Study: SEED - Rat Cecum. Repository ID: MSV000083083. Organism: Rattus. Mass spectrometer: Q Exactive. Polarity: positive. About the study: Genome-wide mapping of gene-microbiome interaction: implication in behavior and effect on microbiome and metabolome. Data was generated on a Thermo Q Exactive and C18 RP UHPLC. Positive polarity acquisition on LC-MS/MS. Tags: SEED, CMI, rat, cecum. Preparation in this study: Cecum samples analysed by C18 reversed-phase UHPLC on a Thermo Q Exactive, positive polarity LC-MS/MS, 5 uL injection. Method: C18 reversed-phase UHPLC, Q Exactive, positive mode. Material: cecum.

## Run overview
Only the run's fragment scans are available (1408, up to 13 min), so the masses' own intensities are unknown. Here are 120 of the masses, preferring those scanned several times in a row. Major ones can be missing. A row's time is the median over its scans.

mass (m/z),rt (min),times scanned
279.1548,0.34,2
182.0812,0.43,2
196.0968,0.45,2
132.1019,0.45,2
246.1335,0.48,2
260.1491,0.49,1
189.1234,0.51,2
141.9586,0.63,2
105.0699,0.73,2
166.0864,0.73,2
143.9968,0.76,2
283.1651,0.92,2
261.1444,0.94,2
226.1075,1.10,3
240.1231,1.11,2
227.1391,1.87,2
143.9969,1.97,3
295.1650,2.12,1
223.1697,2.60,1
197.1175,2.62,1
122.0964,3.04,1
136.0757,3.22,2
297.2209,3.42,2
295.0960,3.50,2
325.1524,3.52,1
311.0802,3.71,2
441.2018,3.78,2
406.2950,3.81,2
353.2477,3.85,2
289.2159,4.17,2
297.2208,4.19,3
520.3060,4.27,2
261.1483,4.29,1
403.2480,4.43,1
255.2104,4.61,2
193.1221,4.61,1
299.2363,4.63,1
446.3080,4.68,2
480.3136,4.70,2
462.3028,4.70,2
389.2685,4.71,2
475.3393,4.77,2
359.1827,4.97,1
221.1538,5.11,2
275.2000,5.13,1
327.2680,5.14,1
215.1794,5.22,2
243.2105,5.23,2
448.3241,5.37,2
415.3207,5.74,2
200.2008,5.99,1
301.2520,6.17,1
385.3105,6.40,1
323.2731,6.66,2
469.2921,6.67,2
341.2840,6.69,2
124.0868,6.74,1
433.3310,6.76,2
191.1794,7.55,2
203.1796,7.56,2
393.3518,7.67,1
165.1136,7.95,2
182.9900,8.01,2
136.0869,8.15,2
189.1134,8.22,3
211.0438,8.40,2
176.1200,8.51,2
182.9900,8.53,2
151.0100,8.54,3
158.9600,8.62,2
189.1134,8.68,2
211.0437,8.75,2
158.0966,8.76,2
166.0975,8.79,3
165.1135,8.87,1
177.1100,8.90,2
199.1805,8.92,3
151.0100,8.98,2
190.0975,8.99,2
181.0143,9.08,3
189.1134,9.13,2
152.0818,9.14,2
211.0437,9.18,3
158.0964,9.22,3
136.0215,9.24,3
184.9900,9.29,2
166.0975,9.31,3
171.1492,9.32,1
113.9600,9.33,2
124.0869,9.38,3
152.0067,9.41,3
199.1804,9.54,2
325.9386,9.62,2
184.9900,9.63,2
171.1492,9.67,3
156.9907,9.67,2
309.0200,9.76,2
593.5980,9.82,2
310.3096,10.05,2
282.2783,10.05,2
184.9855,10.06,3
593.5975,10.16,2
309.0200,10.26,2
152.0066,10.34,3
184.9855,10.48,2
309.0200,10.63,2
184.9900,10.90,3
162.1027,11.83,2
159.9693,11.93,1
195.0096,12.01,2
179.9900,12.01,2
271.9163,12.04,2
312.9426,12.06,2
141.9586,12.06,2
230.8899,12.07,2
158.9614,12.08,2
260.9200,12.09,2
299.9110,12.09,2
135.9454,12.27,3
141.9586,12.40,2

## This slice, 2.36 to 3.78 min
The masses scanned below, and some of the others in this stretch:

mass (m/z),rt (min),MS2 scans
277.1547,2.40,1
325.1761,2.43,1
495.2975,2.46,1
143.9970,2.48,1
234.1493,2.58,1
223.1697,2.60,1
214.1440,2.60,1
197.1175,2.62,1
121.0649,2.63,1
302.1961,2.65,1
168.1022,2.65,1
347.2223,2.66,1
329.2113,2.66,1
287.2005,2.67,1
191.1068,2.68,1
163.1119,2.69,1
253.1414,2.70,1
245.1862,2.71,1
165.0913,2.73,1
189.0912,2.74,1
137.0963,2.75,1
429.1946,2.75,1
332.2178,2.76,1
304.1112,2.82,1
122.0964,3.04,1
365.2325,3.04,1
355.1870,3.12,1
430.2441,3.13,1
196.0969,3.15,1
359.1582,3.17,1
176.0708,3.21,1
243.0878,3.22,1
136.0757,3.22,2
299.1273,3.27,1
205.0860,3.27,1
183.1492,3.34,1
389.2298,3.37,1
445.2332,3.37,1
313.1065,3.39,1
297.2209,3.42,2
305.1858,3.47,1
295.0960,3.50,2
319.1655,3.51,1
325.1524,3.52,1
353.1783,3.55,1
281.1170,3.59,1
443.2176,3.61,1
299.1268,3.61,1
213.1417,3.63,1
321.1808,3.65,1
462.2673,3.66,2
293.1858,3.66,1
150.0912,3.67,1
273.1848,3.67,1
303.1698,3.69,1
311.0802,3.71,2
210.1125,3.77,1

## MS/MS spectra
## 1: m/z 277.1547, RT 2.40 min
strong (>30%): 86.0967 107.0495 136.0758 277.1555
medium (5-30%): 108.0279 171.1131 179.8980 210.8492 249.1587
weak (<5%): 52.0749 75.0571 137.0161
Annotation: C15H20N2O3, seen as [M+H]+. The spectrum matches Cyclo(Tyr-Leu), CC(C)CC1NC(=O)C(Cc2ccc(O)cc2)NC1=O (MSI level 2). Stereochemistry is not determined. (Organic acids and derivatives / Carboxylic acids and derivatives).
Fragment ions:
m/z 277.1555 C15H21N2O3+ precursor
m/z 171.1131 C8H15N2O2+
m/z 136.0758 C8H10NO+
m/z 107.0495 C7H7O+
m/z 86.0967 C5H12N+

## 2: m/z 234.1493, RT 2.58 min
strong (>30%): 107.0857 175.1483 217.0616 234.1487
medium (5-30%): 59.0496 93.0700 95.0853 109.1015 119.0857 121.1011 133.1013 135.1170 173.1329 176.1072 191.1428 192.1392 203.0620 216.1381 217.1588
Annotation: Composition C14H20NO2+; not identified further.
Fragment ions:
m/z 234.1487 C14H20NO2+ precursor
m/z 216.1381 C14H18NO+ (loss of H2O)
m/z 192.1392 C12H18NO+ (loss of C2H2O)
m/z 191.1428 C13H19O+ (loss of HNCO)
m/z 176.1072 C11H14NO+ (loss of C3H6O)
m/z 175.1483 C13H19+ (loss of CHNO2)
m/z 173.1329 C13H17+ (loss of CH3NO2)
m/z 135.1170 C10H15+ (loss of C4H5NO2)
m/z 133.1013 C10H13+
m/z 121.1011 C9H13+
m/z 119.0857 C9H11+
m/z 109.1015 C8H13+
m/z 107.0857 C8H11+
m/z 95.0853 C7H11+
m/z 93.0700 C7H9+
m/z 59.0496 C3H7O+

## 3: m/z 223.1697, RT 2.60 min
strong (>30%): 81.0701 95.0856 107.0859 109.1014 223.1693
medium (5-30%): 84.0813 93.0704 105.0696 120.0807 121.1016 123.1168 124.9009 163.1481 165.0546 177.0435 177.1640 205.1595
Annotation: Composition C14H23O2+; not identified further.
Fragment ions:
m/z 223.1693 C14H23O2+ precursor
m/z 205.1595 C14H21O+ (loss of H2O)
m/z 177.1640 C13H21+ (loss of CH2O2)
m/z 163.1481 C12H19+ (loss of C2H4O2)
m/z 123.1168 C9H15+
m/z 121.1016 C9H13+
m/z 109.1014 C8H13+
m/z 107.0859 C8H11+
m/z 105.0696 C8H9+
m/z 95.0856 C7H11+
m/z 93.0704 C7H9+
m/z 81.0701 C6H9+

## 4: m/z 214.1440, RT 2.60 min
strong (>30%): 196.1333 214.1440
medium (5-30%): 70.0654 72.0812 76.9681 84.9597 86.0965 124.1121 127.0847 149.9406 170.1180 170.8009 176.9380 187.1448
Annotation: Composition C11H20NO3+; not identified further.
Fragment ions:
m/z 214.1440 C11H20NO3+ precursor
m/z 196.1333 C11H18NO2+ (loss of H2O)
m/z 170.1180 C9H16NO2+ (loss of C2H4O)
m/z 124.1121 C8H14N+ (loss of C3H6O3)
m/z 86.0965 C5H12N+
m/z 72.0812 C4H10N+
m/z 70.0654 C4H8N+

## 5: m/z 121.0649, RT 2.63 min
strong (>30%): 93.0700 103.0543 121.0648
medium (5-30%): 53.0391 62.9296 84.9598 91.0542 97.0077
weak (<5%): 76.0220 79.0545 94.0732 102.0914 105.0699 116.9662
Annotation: Composition C8H9O+; not identified further.
Fragment ions:
m/z 121.0648 C8H9O+ precursor
m/z 103.0543 C8H7+ (loss of H2O)
m/z 93.0700 C7H9+ (loss of CO)
m/z 91.0542 C7H7+ (loss of CH2O)
m/z 79.0545 C6H7+ (loss of C2H2O)
m/z 53.0391 C4H5+ (loss of C4H4O)

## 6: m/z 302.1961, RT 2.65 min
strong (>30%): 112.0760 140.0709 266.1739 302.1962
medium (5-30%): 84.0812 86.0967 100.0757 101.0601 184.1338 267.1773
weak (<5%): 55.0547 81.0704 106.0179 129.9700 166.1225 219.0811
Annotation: C15H28NO5+; most likely C15H27NO5 as [M+H]+. No structure assigned.
Fragment ions:
m/z 302.1962 C15H28NO5+ precursor
m/z 184.1338 C10H18NO2+
m/z 166.1225 C10H16NO+
m/z 140.0709 C7H10NO2+
m/z 112.0760 C6H10NO+
m/z 101.0601 C5H9O2+
m/z 100.0757 C5H10NO+
m/z 86.0967 C5H12N+
m/z 84.0812 C5H10N+
m/z 81.0704 C6H9+
m/z 55.0547 C4H7+

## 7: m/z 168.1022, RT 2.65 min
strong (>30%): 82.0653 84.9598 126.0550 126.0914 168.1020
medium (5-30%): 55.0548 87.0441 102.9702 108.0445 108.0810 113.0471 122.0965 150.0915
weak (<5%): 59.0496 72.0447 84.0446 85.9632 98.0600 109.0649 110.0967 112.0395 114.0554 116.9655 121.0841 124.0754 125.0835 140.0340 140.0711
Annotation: Composition C9H14NO2+; not identified further.
Fragment ions:
m/z 168.1020 C9H14NO2+ precursor
m/z 150.0915 C9H12NO+ (loss of H2O)
m/z 140.0711 C7H10NO2+ (loss of C2H4)
m/z 126.0914 C7H12NO+ (loss of C2H2O)
m/z 126.0550 C6H8NO2+ (loss of C3H6)
m/z 124.0754 C7H10NO+ (loss of C2H4O)
m/z 122.0965 C8H12N+ (loss of CH2O2)
m/z 114.0554 C5H8NO2+ (loss of C4H6)
m/z 112.0395 C5H6NO2+ (loss of C4H8)
m/z 110.0967 C7H12N+ (loss of C2H2O2)
m/z 109.0649 C7H9O+ (loss of C2H5NO)
m/z 108.0810 C7H10N+ (loss of C2H4O2)
m/z 108.0445 C6H6NO+ (loss of C3H8O)
m/z 98.0600 C5H8NO+ (loss of C4H6O)
m/z 87.0441 C4H7O2+ (loss of C5H7N)
m/z 84.0446 C4H6NO+ (loss of C5H8O)
m/z 82.0653 C5H8N+ (loss of C4H6O2)
m/z 72.0447 C3H6NO+ (loss of C6H8O)
m/z 55.0548 C4H7+

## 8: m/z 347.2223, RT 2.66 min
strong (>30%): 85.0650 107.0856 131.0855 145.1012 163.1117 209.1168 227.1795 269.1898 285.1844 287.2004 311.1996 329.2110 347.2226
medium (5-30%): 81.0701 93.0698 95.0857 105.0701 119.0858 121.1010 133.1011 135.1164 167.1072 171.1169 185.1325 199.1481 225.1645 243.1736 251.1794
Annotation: Composition C21H31O4+; not identified further.
Fragment ions:
m/z 347.2226 C21H31O4+ precursor
m/z 329.2110 C21H29O3+ (loss of H2O)
m/z 311.1996 C21H27O2+ (loss of 2 H2O)
m/z 287.2004 C19H27O2+ (loss of C2H4O2)
m/z 285.1844 C19H25O2+ (loss of C2H6O2)
m/z 269.1898 C19H25O+ (loss of C2H6O3)
m/z 251.1794 C19H23+
m/z 243.1736 C17H23O+
m/z 227.1795 C17H23+
m/z 225.1645 C17H21+
m/z 209.1168 C12H17O3+
m/z 199.1481 C15H19+
m/z 185.1325 C14H17+
m/z 171.1169 C13H15+
m/z 167.1072 C10H15O2+
m/z 163.1117 C11H15O+
m/z 145.1012 C11H13+
m/z 135.1164 C10H15+
m/z 133.1011 C10H13+
m/z 131.0855 C10H11+
m/z 121.1010 C9H13+
m/z 119.0858 C9H11+
m/z 107.0856 C8H11+
m/z 105.0701 C8H9+
m/z 95.0857 C7H11+
m/z 93.0698 C7H9+
m/z 85.0650 C5H9O+
m/z 81.0701 C6H9+

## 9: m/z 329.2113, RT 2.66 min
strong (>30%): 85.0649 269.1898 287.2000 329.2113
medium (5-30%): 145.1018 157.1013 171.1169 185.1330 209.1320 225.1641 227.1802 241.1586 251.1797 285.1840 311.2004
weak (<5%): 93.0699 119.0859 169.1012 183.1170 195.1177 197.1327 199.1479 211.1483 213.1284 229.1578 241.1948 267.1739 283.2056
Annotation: Composition C21H29O3+; not identified further.
Fragment ions:
m/z 329.2113 C21H29O3+ precursor
m/z 311.2004 C21H27O2+ (loss of H2O)
m/z 287.2000 C19H27O2+ (loss of C2H2O)
m/z 285.1840 C19H25O2+ (loss of C2H4O)
m/z 283.2056 C20H27O+ (loss of CH2O2)
m/z 269.1898 C19H25O+ (loss of C2H4O2)
m/z 267.1739 C19H23O+ (loss of C2H6O2)
m/z 251.1797 C19H23+ (loss of C2H6O3)
m/z 241.1948 C18H25+ (loss of C3H4O3)
m/z 241.1586 C17H21O+ (loss of C4H8O2)
m/z 229.1578 C16H21O+
m/z 227.1802 C17H23+
m/z 225.1641 C17H21+
m/z 213.1284 C15H17O+
m/z 211.1483 C16H19+
m/z 209.1320 C16H17+
m/z 199.1479 C15H19+
m/z 197.1327 C15H17+
m/z 195.1177 C15H15+
m/z 185.1330 C14H17+
m/z 183.1170 C14H15+
m/z 171.1169 C13H15+
m/z 169.1012 C13H13+
m/z 157.1013 C12H13+
m/z 145.1018 C11H13+
m/z 119.0859 C9H11+
m/z 93.0699 C7H9+
m/z 85.0649 C5H9O+

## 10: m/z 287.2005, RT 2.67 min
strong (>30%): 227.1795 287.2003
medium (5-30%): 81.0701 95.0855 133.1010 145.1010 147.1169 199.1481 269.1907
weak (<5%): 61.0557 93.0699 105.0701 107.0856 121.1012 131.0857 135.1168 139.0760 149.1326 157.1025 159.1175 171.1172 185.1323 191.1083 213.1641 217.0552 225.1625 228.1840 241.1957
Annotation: Composition C19H27O2+; not identified further.
Fragment ions:
m/z 287.2003 C19H27O2+ precursor
m/z 269.1907 C19H25O+ (loss of H2O)
m/z 241.1957 C18H25+ (loss of CH2O2)
m/z 227.1795 C17H23+ (loss of C2H4O2)
m/z 213.1641 C16H21+ (loss of C3H6O2)
m/z 199.1481 C15H19+ (loss of C4H8O2)
m/z 185.1323 C14H17+
m/z 171.1172 C13H15+
m/z 159.1175 C12H15+
m/z 149.1326 C11H17+
m/z 147.1169 C11H15+
m/z 145.1010 C11H13+
m/z 139.0760 C8H11O2+
m/z 135.1168 C10H15+
m/z 133.1010 C10H13+
m/z 131.0857 C10H11+
m/z 121.1012 C9H13+
m/z 107.0856 C8H11+
m/z 105.0701 C8H9+
m/z 95.0855 C7H11+
m/z 93.0699 C7H9+
m/z 81.0701 C6H9+

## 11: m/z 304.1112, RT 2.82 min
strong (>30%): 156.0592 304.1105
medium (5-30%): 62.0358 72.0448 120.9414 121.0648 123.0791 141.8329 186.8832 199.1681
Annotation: C15H18N3O2S+; most likely C15H17N3O2S as [M+H]+. No structure assigned.
Fragment ions:
m/z 304.1105 C15H18N3O2S+ precursor
m/z 156.0592 C6H10N3S+
m/z 123.0791 C6H9N3+•
m/z 121.0648 C8H9O+
m/z 72.0448 C3H6NO+

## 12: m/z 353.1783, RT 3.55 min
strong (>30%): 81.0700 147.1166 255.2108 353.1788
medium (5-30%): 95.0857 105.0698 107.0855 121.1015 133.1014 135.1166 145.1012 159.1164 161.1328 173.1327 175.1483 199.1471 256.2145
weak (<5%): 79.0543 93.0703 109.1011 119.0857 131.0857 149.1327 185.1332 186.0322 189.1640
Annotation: Composition C19H29O4S+; not identified further. Likely class: Steroids and steroid derivatives.
Structure candidates, most likely first:
4-androsten-3beta,17beta-diol 17-sulfate, CC12CCC(O)C=C1CCC1C2CCC2(C)C(OS(=O)(=O)O)CCC12 as [M+H-H2O]+, p=18%
CC12C=CCC1C1CC=C3CC(OS(=O)(=O)O)CCC3(C)C1CC2 as [M+H]+, p=13%
epiandrosterone sulfate, CC12CCC3C(CCC4CC(OS(=O)(=O)O)CCC43C)C1CCC2=O as [M+H-H2O]+, p=9%
CC12CCC3C(CC=C4CC(S(=O)(=O)O)CCC43C)C1CCC2=O as [M+H]+, p=4%
something else, p=56%
Fragment ions:
m/z 353.1788 C19H29O4S+ precursor
m/z 255.2108 C19H27+ (loss of H2O4S)
m/z 175.1483 C13H19+
m/z 173.1327 C13H17+
m/z 161.1328 C12H17+
m/z 159.1164 C12H15+
m/z 147.1166 C11H15+
m/z 145.1012 C11H13+
m/z 135.1166 C10H15+
m/z 133.1014 C10H13+
m/z 131.0857 C10H11+
m/z 121.1015 C9H13+
m/z 107.0855 C8H11+
m/z 105.0698 C8H9+
m/z 95.0857 C7H11+
m/z 93.0703 C7H9+
m/z 81.0700 C6H9+

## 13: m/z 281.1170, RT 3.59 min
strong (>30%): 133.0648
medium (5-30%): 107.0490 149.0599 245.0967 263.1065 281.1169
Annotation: Composition C18H17O3+; not identified further. Likely class: Furanoid lignans.
Fragment ions:
m/z 281.1169 C18H17O3+ precursor
m/z 263.1065 C18H15O2+ (loss of H2O)
m/z 245.0967 C18H13O+ (loss of 2 H2O)
m/z 149.0599 C9H9O2+
m/z 133.0648 C9H9O+
m/z 107.0490 C7H7O+

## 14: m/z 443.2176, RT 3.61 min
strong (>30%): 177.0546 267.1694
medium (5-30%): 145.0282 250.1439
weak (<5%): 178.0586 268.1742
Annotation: Composition C24H31N2O6+; not identified further. Likely class: Cinnamic acids and derivatives.
Fragment ions:
m/z 267.1694 C14H23N2O3+
m/z 250.1439 C14H20NO3+
m/z 177.0546 C10H9O3+
m/z 145.0282 C9H5O2+

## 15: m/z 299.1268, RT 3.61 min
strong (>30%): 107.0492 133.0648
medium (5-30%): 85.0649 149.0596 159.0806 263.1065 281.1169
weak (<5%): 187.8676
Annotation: Putatively Enterolactone (C18H18O4, [M+H]+): O=C1OCC(Cc2cccc(O)c2)C1Cc1cccc(O)c1. (Lignans, neolignans and related compounds > Furanoid lignans).
Fragment ions:
m/z 281.1169 C18H17O3+ (loss of H2O)
m/z 263.1065 C18H15O2+ (loss of 2 H2O)
m/z 159.0806 C11H11O+
m/z 149.0596 C9H9O2+
m/z 133.0648 C9H9O+
m/z 107.0492 C7H7O+ from *Cc1cccc(O)c1

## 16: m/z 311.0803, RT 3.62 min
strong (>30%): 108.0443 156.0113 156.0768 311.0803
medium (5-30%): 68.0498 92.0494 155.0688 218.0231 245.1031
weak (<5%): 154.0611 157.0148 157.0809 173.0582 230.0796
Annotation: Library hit: Sulfadimethoxine; C12H14N4O4S; [M+H]+; COc1cc(NS(=O)(=O)c2ccc(N)cc2)nc(OC)n1. Alternative with the same formula: Sulfadoxine (COc1ncnc(NS(=O)(=O)c2ccc(N)cc2)c1OC). (Benzenoids > Benzene and substituted derivatives).
Fragment ions:
m/z 311.0803 C12H15N4O4S+ precursor
m/z 245.1031 C12H13N4O2+ (loss of H2O2S)
m/z 218.0231 C6H8N3O4S+ (loss of C6H7N)
m/z 156.0768 C6H10N3O2+
m/z 156.0113 C6H6NO2S+
m/z 154.0611 C6H8N3O2+
m/z 108.0443 C6H6NO+
m/z 92.0494 C6H6N+

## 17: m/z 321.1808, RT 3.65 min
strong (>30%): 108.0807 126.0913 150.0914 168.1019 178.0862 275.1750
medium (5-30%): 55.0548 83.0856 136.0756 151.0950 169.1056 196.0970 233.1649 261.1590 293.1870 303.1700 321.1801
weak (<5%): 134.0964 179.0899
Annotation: C17H25N2O4+; most likely C17H24N2O4 as [M+H]+. No structure assigned.
Fragment ions:
m/z 321.1801 C17H25N2O4+ precursor
m/z 303.1700 C17H23N2O3+ (loss of H2O)
m/z 293.1870 C16H25N2O3+ (loss of CO)
m/z 275.1750 C16H23N2O2+ (loss of CH2O2)
m/z 261.1590 C15H21N2O2+ (loss of C2H4O2)
m/z 233.1649 C14H21N2O+ (loss of C3H4O3)
m/z 196.0970 C10H14NO3+
m/z 178.0862 C10H12NO2+
m/z 168.1019 C9H14NO2+
m/z 150.0914 C9H12NO+
m/z 136.0756 C8H10NO+
m/z 134.0964 C9H12N+
m/z 126.0913 C7H12NO+
m/z 108.0807 C7H10N+
m/z 83.0856 C6H11+
m/z 55.0548 C4H7+

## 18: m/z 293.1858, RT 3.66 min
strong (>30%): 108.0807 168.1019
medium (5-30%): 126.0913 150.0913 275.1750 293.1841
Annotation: Composition C16H25N2O3+; not identified further.
Fragment ions:
m/z 293.1841 C16H25N2O3+ precursor
m/z 275.1750 C16H23N2O2+ (loss of H2O)
m/z 168.1019 C9H14NO2+
m/z 150.0913 C9H12NO+
m/z 126.0913 C7H12NO+
m/z 108.0807 C7H10N+

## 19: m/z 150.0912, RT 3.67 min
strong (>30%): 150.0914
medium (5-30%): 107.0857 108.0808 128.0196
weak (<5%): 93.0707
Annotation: C9H12NO+; most likely C9H11NO as [M+H]+. No structure assigned.
Structure candidates for C9H11NO [M+H]+, most likely first:
4`-Methylacetanilide, CC(=O)Nc1ccc(C)cc1, p=16%
2`-Methylacetanilide, CC(=O)Nc1ccccc1C, p=6%
3'-Methylacetanilide, CC(=O)Nc1cccc(C)c1, p=4%
something else, p=74%
Fragment ions:
m/z 150.0914 C9H12NO+ precursor
m/z 108.0808 C7H10N+ (loss of C2H2O)
m/z 107.0857 C8H11+ (loss of HNCO)
m/z 93.0707 C7H9+ (loss of C2H3NO)

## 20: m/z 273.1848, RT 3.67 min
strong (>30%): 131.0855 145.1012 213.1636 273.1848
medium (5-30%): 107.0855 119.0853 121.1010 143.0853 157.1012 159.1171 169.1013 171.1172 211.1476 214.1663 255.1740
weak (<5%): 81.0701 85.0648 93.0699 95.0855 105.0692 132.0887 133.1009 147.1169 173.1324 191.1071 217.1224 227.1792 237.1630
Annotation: Composition C18H25O2+; not identified further.
Structure candidates for C18H24O2 [M+H]+, most likely first:
CC1(CC(=O)O)CCCC2(C)c3ccccc3CCC12 (in silico), p=9%
COC(=O)C1(C)CCCC2(C)c3ccccc3CCC12, p=4%
Cc1ccc2c(c1)C1(C)CCCC(C)(C(=O)O)C1CC2, p=3%
something else, p=84%
Fragment ions:
m/z 273.1848 C18H25O2+ precursor
m/z 255.1740 C18H23O+ (loss of H2O)
m/z 237.1630 C18H21+ (loss of 2 H2O)
m/z 227.1792 C17H23+ (loss of CH2O2)
m/z 213.1636 C16H21+ (loss of C2H4O2)
m/z 211.1476 C16H19+ (loss of C2H6O2)
m/z 171.1172 C13H15+
m/z 169.1013 C13H13+
m/z 159.1171 C12H15+
m/z 157.1012 C12H13+
m/z 145.1012 C11H13+
m/z 143.0853 C11H11+
m/z 133.1009 C10H13+
m/z 131.0855 C10H11+
m/z 121.1010 C9H13+
m/z 119.0853 C9H11+
m/z 107.0855 C8H11+
m/z 95.0855 C7H11+
m/z 93.0699 C7H9+

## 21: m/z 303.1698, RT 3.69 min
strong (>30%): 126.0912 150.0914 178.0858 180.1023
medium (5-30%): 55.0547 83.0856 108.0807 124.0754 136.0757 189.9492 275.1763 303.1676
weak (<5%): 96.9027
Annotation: Elutes with scan 17, and the two masses fit one molecule, C17H24N2O4, as [M+H]+ there and [M+H-H2O]+ here. The ion is then C17H23N2O3+.
Fragment ions:
m/z 303.1676 C17H23N2O3+ precursor
m/z 275.1763 C16H23N2O2+ (loss of CO)
m/z 180.1023 C10H14NO2+
m/z 178.0858 C10H12NO2+
m/z 150.0914 C9H12NO+
m/z 136.0757 C8H10NO+
m/z 126.0912 C7H12NO+
m/z 124.0754 C7H10NO+
m/z 108.0807 C7H10N+
m/z 83.0856 C6H11+
m/z 55.0547 C4H7+

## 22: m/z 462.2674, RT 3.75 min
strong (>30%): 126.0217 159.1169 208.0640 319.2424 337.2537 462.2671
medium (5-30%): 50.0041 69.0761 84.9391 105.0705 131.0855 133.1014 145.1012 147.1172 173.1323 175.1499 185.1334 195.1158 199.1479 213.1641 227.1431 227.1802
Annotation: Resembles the [M+H-2H2O]+ spectrum of taurohyocholic acid (CC(CCC(=O)NCCS(=O)(=O)O)C1CCC2C3C(O)C(O)C4CC(O)CCC4(C)C3CCC12C, m/z 480.2778); the precursor differs by -H2O. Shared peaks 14, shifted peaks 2. That gives C26H40NO4S+. The formula is firmer than the structure.
Fragment ions:
m/z 462.2671 C26H40NO4S+ precursor
m/z 337.2537 C24H33O+
m/z 319.2424 C24H31+
m/z 227.1802 C17H23+
m/z 227.1431 C16H19O+
m/z 213.1641 C16H21+
m/z 208.0640 C7H14NO4S+
m/z 199.1479 C15H19+
m/z 185.1334 C14H17+
m/z 173.1323 C13H17+
m/z 159.1169 C12H15+
m/z 147.1172 C11H15+
m/z 145.1012 C11H13+
m/z 133.1014 C10H13+
m/z 126.0217 C2H8NO3S+
m/z 105.0705 C8H9+

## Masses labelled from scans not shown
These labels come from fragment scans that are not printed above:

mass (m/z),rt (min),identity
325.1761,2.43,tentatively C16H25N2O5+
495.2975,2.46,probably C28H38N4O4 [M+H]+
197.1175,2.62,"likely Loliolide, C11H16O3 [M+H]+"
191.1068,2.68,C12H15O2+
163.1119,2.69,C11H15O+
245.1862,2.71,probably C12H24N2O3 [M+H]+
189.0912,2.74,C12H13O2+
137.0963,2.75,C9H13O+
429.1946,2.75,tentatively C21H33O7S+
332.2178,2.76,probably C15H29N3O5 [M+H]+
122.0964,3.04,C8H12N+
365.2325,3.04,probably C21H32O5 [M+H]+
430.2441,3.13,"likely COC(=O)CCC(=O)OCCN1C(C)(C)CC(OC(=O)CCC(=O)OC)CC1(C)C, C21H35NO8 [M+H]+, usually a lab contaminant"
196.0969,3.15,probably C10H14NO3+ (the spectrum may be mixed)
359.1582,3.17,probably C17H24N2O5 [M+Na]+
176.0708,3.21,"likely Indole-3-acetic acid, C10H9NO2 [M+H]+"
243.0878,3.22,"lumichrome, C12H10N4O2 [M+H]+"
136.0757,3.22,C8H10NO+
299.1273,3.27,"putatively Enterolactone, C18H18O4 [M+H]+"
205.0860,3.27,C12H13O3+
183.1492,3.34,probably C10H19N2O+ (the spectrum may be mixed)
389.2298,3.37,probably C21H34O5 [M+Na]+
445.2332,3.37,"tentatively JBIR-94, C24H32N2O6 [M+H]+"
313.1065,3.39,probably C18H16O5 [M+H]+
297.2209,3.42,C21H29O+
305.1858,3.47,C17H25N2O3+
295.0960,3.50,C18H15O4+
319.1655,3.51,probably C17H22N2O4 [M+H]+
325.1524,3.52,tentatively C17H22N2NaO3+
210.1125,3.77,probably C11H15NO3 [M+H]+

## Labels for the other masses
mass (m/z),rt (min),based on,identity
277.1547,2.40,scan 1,"putatively Cyclo(Tyr-Leu) or an isomer, C15H20N2O3 [M+H]+"
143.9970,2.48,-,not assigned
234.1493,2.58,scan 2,C14H20NO2+
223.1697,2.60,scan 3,C14H23O2+
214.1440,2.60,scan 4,C11H20NO3+
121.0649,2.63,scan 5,C8H9O+
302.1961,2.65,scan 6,probably C15H27NO5 [M+H]+
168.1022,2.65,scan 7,C9H14NO2+
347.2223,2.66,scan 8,C21H31O4+
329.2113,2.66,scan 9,C21H29O3+
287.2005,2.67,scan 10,C19H27O2+
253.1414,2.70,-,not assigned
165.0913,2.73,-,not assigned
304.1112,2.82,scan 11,probably C15H17N3O2S [M+H]+
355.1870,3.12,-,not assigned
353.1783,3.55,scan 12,C19H29O4S+
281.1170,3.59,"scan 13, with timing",probably [M+H-H2O]+ of the molecule that gives 299.1268 (putatively Enterolactone)
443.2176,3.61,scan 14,C24H31N2O6+
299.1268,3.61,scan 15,"putatively Enterolactone, C18H18O4 [M+H]+"
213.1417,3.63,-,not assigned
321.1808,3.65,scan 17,probably C17H24N2O4 [M+H]+
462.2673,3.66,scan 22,C26H40NO4S+
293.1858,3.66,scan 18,C16H25N2O3+
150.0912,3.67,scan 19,probably C9H11NO [M+H]+
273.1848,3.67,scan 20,C18H25O2+
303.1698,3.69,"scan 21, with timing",probably [M+H-H2O]+ of the molecule that gives 321.1808 (C17H24N2O4)
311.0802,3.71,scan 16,"putatively Sulfadimethoxine or an isomer, C12H14N4O4S [M+H]+, often an added standard"

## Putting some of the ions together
- At 3.61 min, 2 masses probably come from one molecule, putatively Enterolactone (C18H18O4): 299.1268 [M+H]+ and 281.1170 [M+H-H2O]+.
- At 3.65 min, 2 masses probably come from one molecule, C17H24N2O4: 321.1808 [M+H]+ and 303.1698 [M+H-H2O]+.